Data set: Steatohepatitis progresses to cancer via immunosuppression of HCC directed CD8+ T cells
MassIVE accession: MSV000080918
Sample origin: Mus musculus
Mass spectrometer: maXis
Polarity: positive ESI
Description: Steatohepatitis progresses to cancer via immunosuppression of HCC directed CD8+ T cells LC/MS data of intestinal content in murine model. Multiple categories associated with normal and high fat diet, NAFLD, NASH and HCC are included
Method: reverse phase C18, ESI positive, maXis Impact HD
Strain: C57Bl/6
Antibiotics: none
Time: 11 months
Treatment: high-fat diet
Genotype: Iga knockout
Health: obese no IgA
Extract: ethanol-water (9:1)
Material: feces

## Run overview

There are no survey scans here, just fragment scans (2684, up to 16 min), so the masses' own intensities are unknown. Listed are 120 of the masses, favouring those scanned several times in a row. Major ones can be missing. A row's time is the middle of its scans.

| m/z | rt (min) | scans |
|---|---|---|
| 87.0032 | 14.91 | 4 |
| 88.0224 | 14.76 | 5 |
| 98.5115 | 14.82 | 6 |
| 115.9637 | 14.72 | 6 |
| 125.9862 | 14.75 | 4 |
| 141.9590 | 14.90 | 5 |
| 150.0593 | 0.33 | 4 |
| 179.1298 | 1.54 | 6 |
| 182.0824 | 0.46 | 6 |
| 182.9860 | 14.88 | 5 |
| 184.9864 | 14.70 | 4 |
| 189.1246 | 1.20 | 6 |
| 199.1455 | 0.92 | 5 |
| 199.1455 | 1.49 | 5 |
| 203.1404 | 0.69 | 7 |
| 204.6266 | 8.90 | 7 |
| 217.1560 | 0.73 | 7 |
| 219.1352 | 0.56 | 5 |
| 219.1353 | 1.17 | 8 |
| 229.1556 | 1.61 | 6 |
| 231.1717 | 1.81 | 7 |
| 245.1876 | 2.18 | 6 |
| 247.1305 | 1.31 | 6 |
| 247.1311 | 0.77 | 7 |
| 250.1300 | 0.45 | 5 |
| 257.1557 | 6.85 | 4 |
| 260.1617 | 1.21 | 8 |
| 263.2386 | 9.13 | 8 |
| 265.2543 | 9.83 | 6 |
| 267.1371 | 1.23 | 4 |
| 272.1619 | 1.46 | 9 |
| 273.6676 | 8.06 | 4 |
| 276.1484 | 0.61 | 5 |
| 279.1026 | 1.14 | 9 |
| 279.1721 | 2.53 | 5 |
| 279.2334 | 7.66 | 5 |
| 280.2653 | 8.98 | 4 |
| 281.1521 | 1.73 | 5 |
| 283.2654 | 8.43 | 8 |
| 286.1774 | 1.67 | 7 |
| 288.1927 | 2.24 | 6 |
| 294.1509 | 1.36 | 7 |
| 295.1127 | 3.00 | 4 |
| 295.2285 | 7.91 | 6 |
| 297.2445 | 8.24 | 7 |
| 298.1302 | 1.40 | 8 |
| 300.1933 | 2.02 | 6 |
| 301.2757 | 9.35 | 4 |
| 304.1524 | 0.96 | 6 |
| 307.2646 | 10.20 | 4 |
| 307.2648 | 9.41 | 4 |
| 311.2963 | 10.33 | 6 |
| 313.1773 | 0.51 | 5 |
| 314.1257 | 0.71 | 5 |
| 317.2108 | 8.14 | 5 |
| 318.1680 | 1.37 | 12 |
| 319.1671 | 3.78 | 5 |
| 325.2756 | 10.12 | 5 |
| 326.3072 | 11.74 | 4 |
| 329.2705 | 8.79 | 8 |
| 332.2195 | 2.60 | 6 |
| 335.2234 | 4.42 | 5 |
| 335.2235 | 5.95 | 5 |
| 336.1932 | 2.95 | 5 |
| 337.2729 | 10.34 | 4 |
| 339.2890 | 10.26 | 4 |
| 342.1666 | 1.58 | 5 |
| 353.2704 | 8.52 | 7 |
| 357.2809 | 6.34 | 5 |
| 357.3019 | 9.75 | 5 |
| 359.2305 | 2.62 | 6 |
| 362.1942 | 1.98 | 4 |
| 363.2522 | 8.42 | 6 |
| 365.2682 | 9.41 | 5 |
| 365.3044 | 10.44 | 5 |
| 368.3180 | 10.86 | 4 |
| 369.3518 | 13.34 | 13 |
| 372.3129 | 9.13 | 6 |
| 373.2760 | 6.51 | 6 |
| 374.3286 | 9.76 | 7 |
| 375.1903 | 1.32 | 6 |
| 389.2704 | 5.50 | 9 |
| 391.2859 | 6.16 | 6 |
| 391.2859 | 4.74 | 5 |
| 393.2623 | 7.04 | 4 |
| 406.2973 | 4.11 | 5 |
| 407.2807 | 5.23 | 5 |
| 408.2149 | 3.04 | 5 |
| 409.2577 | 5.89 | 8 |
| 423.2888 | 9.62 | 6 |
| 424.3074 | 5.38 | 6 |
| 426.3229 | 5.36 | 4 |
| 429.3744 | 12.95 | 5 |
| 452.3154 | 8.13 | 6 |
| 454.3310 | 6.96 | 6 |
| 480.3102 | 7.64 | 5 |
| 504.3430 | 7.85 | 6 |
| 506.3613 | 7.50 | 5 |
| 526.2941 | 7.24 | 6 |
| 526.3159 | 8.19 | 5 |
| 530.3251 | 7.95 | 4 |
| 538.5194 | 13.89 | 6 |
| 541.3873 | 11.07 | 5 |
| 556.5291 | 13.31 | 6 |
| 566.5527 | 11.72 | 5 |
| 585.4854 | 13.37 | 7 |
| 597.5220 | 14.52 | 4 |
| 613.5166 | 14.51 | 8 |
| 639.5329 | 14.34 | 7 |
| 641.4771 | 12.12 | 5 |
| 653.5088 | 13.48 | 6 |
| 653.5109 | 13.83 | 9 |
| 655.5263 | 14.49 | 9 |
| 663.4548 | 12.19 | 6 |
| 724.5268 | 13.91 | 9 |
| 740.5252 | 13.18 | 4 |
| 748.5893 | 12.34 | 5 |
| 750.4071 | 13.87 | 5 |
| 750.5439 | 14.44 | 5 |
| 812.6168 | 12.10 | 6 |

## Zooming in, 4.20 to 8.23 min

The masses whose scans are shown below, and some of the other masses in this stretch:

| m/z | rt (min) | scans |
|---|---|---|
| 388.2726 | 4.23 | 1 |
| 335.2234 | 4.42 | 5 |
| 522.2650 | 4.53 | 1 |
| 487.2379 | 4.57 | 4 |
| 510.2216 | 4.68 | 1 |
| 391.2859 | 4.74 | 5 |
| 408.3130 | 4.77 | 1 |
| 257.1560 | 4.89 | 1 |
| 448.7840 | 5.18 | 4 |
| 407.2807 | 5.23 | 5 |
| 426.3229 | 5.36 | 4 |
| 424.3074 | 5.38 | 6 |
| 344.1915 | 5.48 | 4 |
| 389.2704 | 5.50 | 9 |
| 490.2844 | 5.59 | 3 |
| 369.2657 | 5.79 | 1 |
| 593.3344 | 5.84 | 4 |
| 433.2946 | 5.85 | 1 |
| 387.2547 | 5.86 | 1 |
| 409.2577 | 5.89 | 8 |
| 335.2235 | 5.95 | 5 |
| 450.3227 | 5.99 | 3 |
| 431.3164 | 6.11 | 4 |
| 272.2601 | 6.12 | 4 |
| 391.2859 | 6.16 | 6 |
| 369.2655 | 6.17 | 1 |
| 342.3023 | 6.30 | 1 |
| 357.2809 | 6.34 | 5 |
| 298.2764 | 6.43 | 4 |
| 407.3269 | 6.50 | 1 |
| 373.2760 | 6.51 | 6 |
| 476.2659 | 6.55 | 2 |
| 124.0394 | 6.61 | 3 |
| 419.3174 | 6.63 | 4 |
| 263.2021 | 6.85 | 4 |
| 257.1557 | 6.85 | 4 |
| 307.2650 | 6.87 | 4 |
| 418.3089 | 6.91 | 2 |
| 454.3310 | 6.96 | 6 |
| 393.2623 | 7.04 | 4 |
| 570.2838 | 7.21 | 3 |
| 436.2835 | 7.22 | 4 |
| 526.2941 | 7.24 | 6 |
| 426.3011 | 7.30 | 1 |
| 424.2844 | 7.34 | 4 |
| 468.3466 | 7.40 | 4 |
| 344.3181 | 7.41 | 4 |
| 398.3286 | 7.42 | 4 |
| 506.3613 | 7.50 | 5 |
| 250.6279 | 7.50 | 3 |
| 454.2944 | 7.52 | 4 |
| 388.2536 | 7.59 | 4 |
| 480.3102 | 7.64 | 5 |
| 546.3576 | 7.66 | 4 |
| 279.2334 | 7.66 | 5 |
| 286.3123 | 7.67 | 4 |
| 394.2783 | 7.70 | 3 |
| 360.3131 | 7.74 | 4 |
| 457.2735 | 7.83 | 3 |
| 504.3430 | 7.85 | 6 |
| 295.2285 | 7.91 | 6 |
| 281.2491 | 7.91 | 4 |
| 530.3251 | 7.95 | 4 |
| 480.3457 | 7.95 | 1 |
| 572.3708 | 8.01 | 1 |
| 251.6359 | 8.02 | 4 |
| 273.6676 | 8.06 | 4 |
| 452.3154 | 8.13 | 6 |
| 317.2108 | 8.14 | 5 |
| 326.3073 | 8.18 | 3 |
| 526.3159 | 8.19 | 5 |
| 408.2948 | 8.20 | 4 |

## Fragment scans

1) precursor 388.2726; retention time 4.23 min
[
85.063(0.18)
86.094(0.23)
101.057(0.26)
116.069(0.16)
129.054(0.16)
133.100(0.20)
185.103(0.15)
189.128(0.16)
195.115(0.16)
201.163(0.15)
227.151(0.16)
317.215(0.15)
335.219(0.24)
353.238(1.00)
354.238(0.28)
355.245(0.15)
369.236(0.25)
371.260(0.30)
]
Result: Best ion formula, uncertain: C20H38NO6+. Another ion of the same compound would help confirm this.

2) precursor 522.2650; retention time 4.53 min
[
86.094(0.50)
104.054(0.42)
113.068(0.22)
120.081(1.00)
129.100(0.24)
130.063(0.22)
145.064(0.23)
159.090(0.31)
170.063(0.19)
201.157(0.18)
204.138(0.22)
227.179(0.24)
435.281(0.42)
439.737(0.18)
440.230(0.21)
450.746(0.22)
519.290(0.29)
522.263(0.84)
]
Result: Fragments with one fitting formula: 120.081 C8H10N+. Possible markers: 120.081 (phenylalanine immonium).

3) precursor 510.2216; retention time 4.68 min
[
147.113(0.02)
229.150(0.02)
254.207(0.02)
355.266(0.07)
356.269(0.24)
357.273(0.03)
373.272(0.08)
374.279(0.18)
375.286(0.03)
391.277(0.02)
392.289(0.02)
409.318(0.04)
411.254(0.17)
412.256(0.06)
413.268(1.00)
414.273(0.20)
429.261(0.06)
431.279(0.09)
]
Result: Best ion formula, uncertain: C24H38NaO8S+. What was isolated is the M+1 isotope of that ion. Confidence 0.69.

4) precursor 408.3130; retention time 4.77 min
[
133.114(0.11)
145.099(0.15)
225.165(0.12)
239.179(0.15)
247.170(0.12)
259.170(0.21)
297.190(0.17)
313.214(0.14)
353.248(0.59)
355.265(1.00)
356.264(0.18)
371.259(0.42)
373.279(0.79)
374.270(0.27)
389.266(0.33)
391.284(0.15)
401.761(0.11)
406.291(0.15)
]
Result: Precursor loses NH3 to 391.284. The ion is C24H42NO4+.

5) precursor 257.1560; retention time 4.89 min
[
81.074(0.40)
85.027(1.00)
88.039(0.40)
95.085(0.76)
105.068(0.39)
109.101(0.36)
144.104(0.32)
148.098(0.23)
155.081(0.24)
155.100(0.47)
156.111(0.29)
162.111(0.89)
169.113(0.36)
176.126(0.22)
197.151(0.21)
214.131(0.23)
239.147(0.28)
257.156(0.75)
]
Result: Fragments with one fitting formula: 109.101 C8H13+, 88.039 C3H6NO2+.

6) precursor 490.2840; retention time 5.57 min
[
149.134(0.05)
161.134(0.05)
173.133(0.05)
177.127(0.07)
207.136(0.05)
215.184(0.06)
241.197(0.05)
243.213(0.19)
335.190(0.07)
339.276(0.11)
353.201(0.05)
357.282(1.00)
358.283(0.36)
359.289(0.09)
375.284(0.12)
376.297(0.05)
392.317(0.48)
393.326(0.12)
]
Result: The ion is C24H44NO7S+. Confidence 0.92.

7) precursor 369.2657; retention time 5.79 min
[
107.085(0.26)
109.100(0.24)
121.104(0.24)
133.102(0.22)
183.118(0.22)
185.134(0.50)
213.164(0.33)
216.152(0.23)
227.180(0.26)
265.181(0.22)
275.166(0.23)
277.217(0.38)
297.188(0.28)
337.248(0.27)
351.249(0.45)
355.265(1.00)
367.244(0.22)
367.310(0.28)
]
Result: Fragments: 277.217 C18H29O2+, 265.181 C16H25O3+, 109.100 C8H13+, 107.085 C8H11+. Best ion formula, uncertain: C21H37O5+. Some main peaks are unassigned, so the spectrum may be mixed.

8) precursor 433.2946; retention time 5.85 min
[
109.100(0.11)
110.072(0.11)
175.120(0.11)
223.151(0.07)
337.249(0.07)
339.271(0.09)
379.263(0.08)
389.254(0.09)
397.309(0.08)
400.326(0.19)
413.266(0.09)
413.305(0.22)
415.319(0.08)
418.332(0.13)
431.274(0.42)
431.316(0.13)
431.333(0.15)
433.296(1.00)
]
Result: Unknown.

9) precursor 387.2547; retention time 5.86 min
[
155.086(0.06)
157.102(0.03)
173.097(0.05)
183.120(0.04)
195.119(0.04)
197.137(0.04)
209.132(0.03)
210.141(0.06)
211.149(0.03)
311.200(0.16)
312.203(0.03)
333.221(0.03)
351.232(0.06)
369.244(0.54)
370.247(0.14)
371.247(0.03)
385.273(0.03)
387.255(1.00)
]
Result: Assigned ions: 369.244 C24H33O3+, 351.232 C24H31O2+, 311.200 C21H27O2+, 155.086 C12H11+. The ion is C24H35O4+. Confidence 1.00. Class: Steroids and steroid derivatives.
Possible structures (probability):
- 12alpha-hydroxy-3-oxochola-4,6-dien-24-oate, CC(CCC(=O)O)C1CCC2C3C=CC4=CC(=O)CCC4(C)C3CC(O)C12C as [M+H]+, p=0.30
- 7alpha,12alpha-dihydroxy-3-oxochol-4-en-24-oate, CC(CCC(=O)O)C1CCC2C3C(O)CC4=CC(=O)CCC4(C)C3CC(O)C12C as [M+H-H2O]+, p=0.05
- something else, p=0.65

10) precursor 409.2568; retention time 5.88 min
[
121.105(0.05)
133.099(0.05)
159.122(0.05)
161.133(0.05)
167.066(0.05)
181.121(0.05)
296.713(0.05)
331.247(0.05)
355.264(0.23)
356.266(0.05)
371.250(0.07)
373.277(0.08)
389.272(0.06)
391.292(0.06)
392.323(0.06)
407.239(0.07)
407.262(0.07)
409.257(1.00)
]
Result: Precursor loses HCl to 373.277. Fragments with one fitting formula: 161.133 C12H17+.

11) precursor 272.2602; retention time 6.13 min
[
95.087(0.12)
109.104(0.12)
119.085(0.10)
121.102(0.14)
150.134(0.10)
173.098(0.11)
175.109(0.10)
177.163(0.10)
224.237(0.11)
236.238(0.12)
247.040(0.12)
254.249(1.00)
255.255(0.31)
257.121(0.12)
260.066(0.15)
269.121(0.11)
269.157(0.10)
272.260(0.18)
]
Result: Assigned product ions: 254.249 C16H32NO+, 236.238 C16H30N+, 224.237 C15H30N+, 177.163 C13H21+. The ion is C16H34NO2+. Confidence 0.98.

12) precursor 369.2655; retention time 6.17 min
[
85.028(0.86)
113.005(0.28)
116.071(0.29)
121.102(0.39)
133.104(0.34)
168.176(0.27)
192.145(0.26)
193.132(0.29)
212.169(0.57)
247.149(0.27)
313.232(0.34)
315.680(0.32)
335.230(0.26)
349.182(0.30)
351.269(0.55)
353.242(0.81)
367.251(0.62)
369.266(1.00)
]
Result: Assigned ions: 121.102 C9H13+, 85.028 C4H5O2+. Best ion formula, uncertain: C21H37O5+.

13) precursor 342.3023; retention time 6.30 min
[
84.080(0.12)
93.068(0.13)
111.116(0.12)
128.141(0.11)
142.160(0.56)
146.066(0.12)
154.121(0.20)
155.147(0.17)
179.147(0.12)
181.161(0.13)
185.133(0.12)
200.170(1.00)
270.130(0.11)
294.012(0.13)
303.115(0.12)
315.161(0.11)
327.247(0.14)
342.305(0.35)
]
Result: Peaks explained: 185.133 C14H17+, 84.080 C5H10N+. Best ion formula, uncertain: C20H40NO3+. Some main peaks are unassigned, so the spectrum may be mixed.

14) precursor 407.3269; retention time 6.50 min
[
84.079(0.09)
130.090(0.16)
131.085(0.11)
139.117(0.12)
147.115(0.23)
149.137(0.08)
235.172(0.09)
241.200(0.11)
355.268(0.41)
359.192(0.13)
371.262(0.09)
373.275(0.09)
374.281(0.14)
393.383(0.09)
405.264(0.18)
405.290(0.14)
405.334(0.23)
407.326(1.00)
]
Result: Fragments with one fitting formula: 131.085 C10H11+.

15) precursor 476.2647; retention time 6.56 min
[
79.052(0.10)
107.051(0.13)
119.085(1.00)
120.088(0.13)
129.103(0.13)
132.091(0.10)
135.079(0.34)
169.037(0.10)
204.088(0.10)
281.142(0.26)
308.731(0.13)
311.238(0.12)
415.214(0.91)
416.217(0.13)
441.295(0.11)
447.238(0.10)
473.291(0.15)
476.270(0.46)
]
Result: Fragments with one fitting formula: 119.085 C9H11+.

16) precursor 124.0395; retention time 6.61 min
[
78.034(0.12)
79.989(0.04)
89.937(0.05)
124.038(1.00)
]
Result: C6H5NO2, seen as [M+H]+; assigned to Picolinic acid, O=C(O)c1ccccn1. Confidence 0.90.
Possible structures for C6H5NO2 [M+H]+ (probability):
- Picolinic acid, O=C(O)c1ccccn1, p=0.90
- something else, p=0.10

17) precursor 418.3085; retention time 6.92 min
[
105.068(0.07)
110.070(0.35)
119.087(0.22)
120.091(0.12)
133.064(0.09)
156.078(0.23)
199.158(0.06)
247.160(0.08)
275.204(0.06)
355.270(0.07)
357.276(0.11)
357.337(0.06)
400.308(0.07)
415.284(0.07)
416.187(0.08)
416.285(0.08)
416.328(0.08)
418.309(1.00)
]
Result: Best ion formula, uncertain: C24H40N3O3+.

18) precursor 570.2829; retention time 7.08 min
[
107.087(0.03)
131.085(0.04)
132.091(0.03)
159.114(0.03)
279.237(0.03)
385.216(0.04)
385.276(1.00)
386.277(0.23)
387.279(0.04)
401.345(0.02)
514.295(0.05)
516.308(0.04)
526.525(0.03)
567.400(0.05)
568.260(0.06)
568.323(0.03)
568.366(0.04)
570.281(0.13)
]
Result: Best ion formula, uncertain: C28H45NO9P+. Confidence 0.90. Class: Glycerophospholipids. A better scan would help confirm this.

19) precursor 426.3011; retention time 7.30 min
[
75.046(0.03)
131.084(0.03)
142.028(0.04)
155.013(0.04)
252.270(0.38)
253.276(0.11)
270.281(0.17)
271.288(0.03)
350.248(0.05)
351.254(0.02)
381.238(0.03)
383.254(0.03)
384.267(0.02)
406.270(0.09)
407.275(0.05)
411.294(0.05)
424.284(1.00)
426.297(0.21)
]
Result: Formula candidates: C27H40NO3+ 0.55. If right, neutral C27H39NO3, [M+H]+. If C27H40NO3+: peaks explained: 350.248 C24H32NO+, 252.270 C17H34N+.

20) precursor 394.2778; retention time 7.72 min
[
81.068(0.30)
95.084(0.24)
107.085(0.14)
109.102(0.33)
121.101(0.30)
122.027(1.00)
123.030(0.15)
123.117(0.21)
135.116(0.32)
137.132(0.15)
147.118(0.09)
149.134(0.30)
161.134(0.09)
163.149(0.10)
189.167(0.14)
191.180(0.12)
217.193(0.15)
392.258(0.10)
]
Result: Fragment formulas: 137.132 C10H17+, 135.116 C10H15+, 123.117 C9H15+, 122.027 C3H8NO2S+, 121.101 C9H13+, 109.102 C8H13+. C23H40NO2S+; most likely C23H39NO2S as [M+H]+. No structure assigned. Confidence 0.97.
Possible structures for C23H39NO2S [M+H]+ (probability):
- S-geranylgeranyl-cysteine, CC(C)=CCCC(C)=CCCC(C)=CCCC(C)=CCSCC(N)C(=O)O, p=0.46
- CC(C)=CCCC(C)=CCCC(C)=CCCC(C)=CCNC(CS)C(=O)O, p=0.05
- CC(C)=CCCC(C)=CCC(C=C(C)CCC=C(C)C)SCC(N)C(=O)O, p=0.05
- CC(C)=CCCC(C)=CCCC(C)=CCCC(C)=CCOC(=O)C(N)CS, p=0.03
- something else, p=0.41

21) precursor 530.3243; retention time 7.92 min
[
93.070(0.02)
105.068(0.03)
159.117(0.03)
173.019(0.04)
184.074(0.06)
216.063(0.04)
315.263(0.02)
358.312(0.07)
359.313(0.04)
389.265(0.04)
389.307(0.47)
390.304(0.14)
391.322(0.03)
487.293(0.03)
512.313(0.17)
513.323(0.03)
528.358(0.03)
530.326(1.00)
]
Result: Assigned ions: 512.313 C27H47NO6P+, 389.307 C25H41O3+, 358.312 C24H40NO+. The ion is C27H49NO7P+. Confidence 1.00.

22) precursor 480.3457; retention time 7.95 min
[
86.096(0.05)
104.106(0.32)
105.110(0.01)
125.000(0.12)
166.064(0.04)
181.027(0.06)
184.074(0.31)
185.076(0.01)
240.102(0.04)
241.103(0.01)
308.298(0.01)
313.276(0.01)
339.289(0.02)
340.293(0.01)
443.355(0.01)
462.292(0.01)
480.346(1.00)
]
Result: Peaks explained: 184.074 C5H15NO4P+, 181.027 C5H10O5P+, 125.000 C2H6O4P+, 104.106 C5H14NO+. C24H51NO6P+; most likely C24H50NO6P as [M+H]+. No structure assigned. Confidence 0.99.

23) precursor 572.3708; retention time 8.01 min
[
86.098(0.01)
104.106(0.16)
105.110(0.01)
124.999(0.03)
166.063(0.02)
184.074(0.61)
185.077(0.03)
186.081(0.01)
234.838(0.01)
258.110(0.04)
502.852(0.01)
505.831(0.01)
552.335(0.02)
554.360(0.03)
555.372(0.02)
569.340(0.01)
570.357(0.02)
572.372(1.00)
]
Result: Fragments: 258.110 C8H21NO6P+, 184.074 C5H15NO4P+. Fragments are those of a lysophosphatidylcholine. Mass fits LPC 22:4, C30H54NO7P, as [M+H]+. Double-bond position and branching are not determined.

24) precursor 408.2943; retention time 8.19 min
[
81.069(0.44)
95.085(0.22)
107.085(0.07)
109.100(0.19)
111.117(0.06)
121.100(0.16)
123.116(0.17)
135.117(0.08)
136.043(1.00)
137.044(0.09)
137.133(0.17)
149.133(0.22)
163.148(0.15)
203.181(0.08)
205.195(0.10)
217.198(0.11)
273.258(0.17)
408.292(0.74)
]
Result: Peaks explained: 136.043 C4H10NO2S+, 95.085 C7H11+. C24H42NO2S+; most likely C24H41NO2S as [M+H]+. No structure assigned. Confidence 0.96. Class: Prenol lipids.
Possible structures for C24H41NO2S [M+H]+ (probability):
- COC(=O)C(N)CSCC=C(C)CCC=C(C)CCC=C(C)CCC=C(C)C, p=0.33
- COC(=O)C(CS)NCC=C(C)CCC=C(C)CCC=C(C)CCC=C(C)C, p=0.05
- COC(=O)C(N)CSC(C=C(C)CCC=C(C)C)CC=C(C)CCC=C(C)C, p=0.03
- something else, p=0.59

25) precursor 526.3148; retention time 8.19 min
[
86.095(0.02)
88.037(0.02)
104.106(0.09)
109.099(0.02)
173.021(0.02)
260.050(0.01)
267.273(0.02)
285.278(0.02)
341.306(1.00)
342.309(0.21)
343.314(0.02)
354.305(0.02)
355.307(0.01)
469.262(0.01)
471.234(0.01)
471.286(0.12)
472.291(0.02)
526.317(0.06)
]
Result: The ion is C24H49NO9P+. Confidence 1.00. Class: Glycerophospholipids.

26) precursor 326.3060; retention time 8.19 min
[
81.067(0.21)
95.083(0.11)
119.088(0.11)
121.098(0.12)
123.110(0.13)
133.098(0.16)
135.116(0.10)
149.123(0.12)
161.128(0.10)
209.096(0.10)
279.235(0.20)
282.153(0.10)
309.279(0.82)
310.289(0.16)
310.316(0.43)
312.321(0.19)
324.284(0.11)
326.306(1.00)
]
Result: Precursor loses NH3 to 309.279. Peaks explained: 309.279 C20H37O2+, 135.116 C10H15+. The ion is C20H40NO2+.

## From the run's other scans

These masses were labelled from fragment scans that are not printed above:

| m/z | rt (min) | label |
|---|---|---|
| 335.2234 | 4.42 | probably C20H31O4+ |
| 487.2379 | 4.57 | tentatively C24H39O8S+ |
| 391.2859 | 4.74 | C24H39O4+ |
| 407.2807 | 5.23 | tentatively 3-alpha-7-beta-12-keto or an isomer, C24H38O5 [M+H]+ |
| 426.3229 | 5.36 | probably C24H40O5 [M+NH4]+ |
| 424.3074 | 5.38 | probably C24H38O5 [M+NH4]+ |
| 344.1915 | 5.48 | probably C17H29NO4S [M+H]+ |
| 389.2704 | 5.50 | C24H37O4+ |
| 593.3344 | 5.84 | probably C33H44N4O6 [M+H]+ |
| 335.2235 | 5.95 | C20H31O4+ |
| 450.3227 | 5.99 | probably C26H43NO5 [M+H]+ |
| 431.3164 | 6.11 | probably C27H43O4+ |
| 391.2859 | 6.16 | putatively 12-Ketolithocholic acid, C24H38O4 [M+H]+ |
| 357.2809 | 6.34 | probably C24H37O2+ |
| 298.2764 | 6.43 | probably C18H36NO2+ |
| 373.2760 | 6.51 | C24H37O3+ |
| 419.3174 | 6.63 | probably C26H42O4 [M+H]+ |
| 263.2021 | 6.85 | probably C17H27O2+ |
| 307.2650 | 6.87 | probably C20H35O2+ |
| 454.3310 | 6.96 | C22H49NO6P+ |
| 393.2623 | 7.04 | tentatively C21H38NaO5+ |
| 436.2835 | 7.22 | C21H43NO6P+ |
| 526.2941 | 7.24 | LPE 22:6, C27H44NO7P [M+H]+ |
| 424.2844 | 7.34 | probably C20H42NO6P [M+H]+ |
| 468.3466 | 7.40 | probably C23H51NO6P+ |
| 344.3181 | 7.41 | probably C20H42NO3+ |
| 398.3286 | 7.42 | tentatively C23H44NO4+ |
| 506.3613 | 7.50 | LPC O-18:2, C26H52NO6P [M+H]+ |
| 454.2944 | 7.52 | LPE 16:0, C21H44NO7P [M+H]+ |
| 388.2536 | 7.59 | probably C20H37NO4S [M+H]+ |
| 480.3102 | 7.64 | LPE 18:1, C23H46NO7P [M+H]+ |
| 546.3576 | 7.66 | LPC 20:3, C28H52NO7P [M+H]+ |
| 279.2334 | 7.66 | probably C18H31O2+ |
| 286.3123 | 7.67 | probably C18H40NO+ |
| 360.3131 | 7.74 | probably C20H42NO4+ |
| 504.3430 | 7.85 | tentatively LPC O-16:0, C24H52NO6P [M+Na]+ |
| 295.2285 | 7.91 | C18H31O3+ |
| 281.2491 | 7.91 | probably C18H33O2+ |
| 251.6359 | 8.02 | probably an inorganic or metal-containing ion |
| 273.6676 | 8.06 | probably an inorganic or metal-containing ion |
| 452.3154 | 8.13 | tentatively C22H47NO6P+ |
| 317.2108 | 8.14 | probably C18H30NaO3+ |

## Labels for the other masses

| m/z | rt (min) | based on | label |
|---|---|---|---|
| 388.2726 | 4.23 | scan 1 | tentatively C20H38NO6+ |
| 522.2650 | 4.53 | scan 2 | unknown |
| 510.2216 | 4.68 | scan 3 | perhaps an isotope peak of C24H38NaO8S+ |
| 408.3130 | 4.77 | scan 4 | probably C24H42NO4+ |
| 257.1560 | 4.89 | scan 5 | unknown |
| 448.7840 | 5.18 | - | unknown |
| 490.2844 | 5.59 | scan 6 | C24H44NO7S+ |
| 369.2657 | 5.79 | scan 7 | tentatively C21H37O5+ (the spectrum may be mixed) |
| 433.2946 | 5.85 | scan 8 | unknown |
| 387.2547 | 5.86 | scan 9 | C24H35O4+ |
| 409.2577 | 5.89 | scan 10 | unknown |
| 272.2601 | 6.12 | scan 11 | C16H34NO2+ |
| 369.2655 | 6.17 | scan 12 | tentatively C21H37O5+ |
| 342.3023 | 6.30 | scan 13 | tentatively C20H40NO3+ (the spectrum may be mixed) |
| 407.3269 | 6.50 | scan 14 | unknown |
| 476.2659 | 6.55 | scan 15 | unknown |
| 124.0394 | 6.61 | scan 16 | Picolinic acid, C6H5NO2 [M+H]+ |
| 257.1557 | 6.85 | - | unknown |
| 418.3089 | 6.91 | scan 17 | tentatively C24H40N3O3+ |
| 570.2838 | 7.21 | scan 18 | tentatively C28H45NO9P+ |
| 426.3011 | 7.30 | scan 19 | unknown |
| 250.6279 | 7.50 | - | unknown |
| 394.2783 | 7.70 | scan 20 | probably C23H39NO2S [M+H]+ |
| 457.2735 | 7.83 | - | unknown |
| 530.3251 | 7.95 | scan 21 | C27H49NO7P+ |
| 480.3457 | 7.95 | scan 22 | probably C24H50NO6P [M+H]+ |
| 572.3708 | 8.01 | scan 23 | LPC 22:4, C30H54NO7P [M+H]+ |
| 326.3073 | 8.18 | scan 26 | probably C20H40NO2+ |
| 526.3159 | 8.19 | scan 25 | C24H49NO9P+ |
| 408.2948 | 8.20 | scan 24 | probably C24H41NO2S [M+H]+ |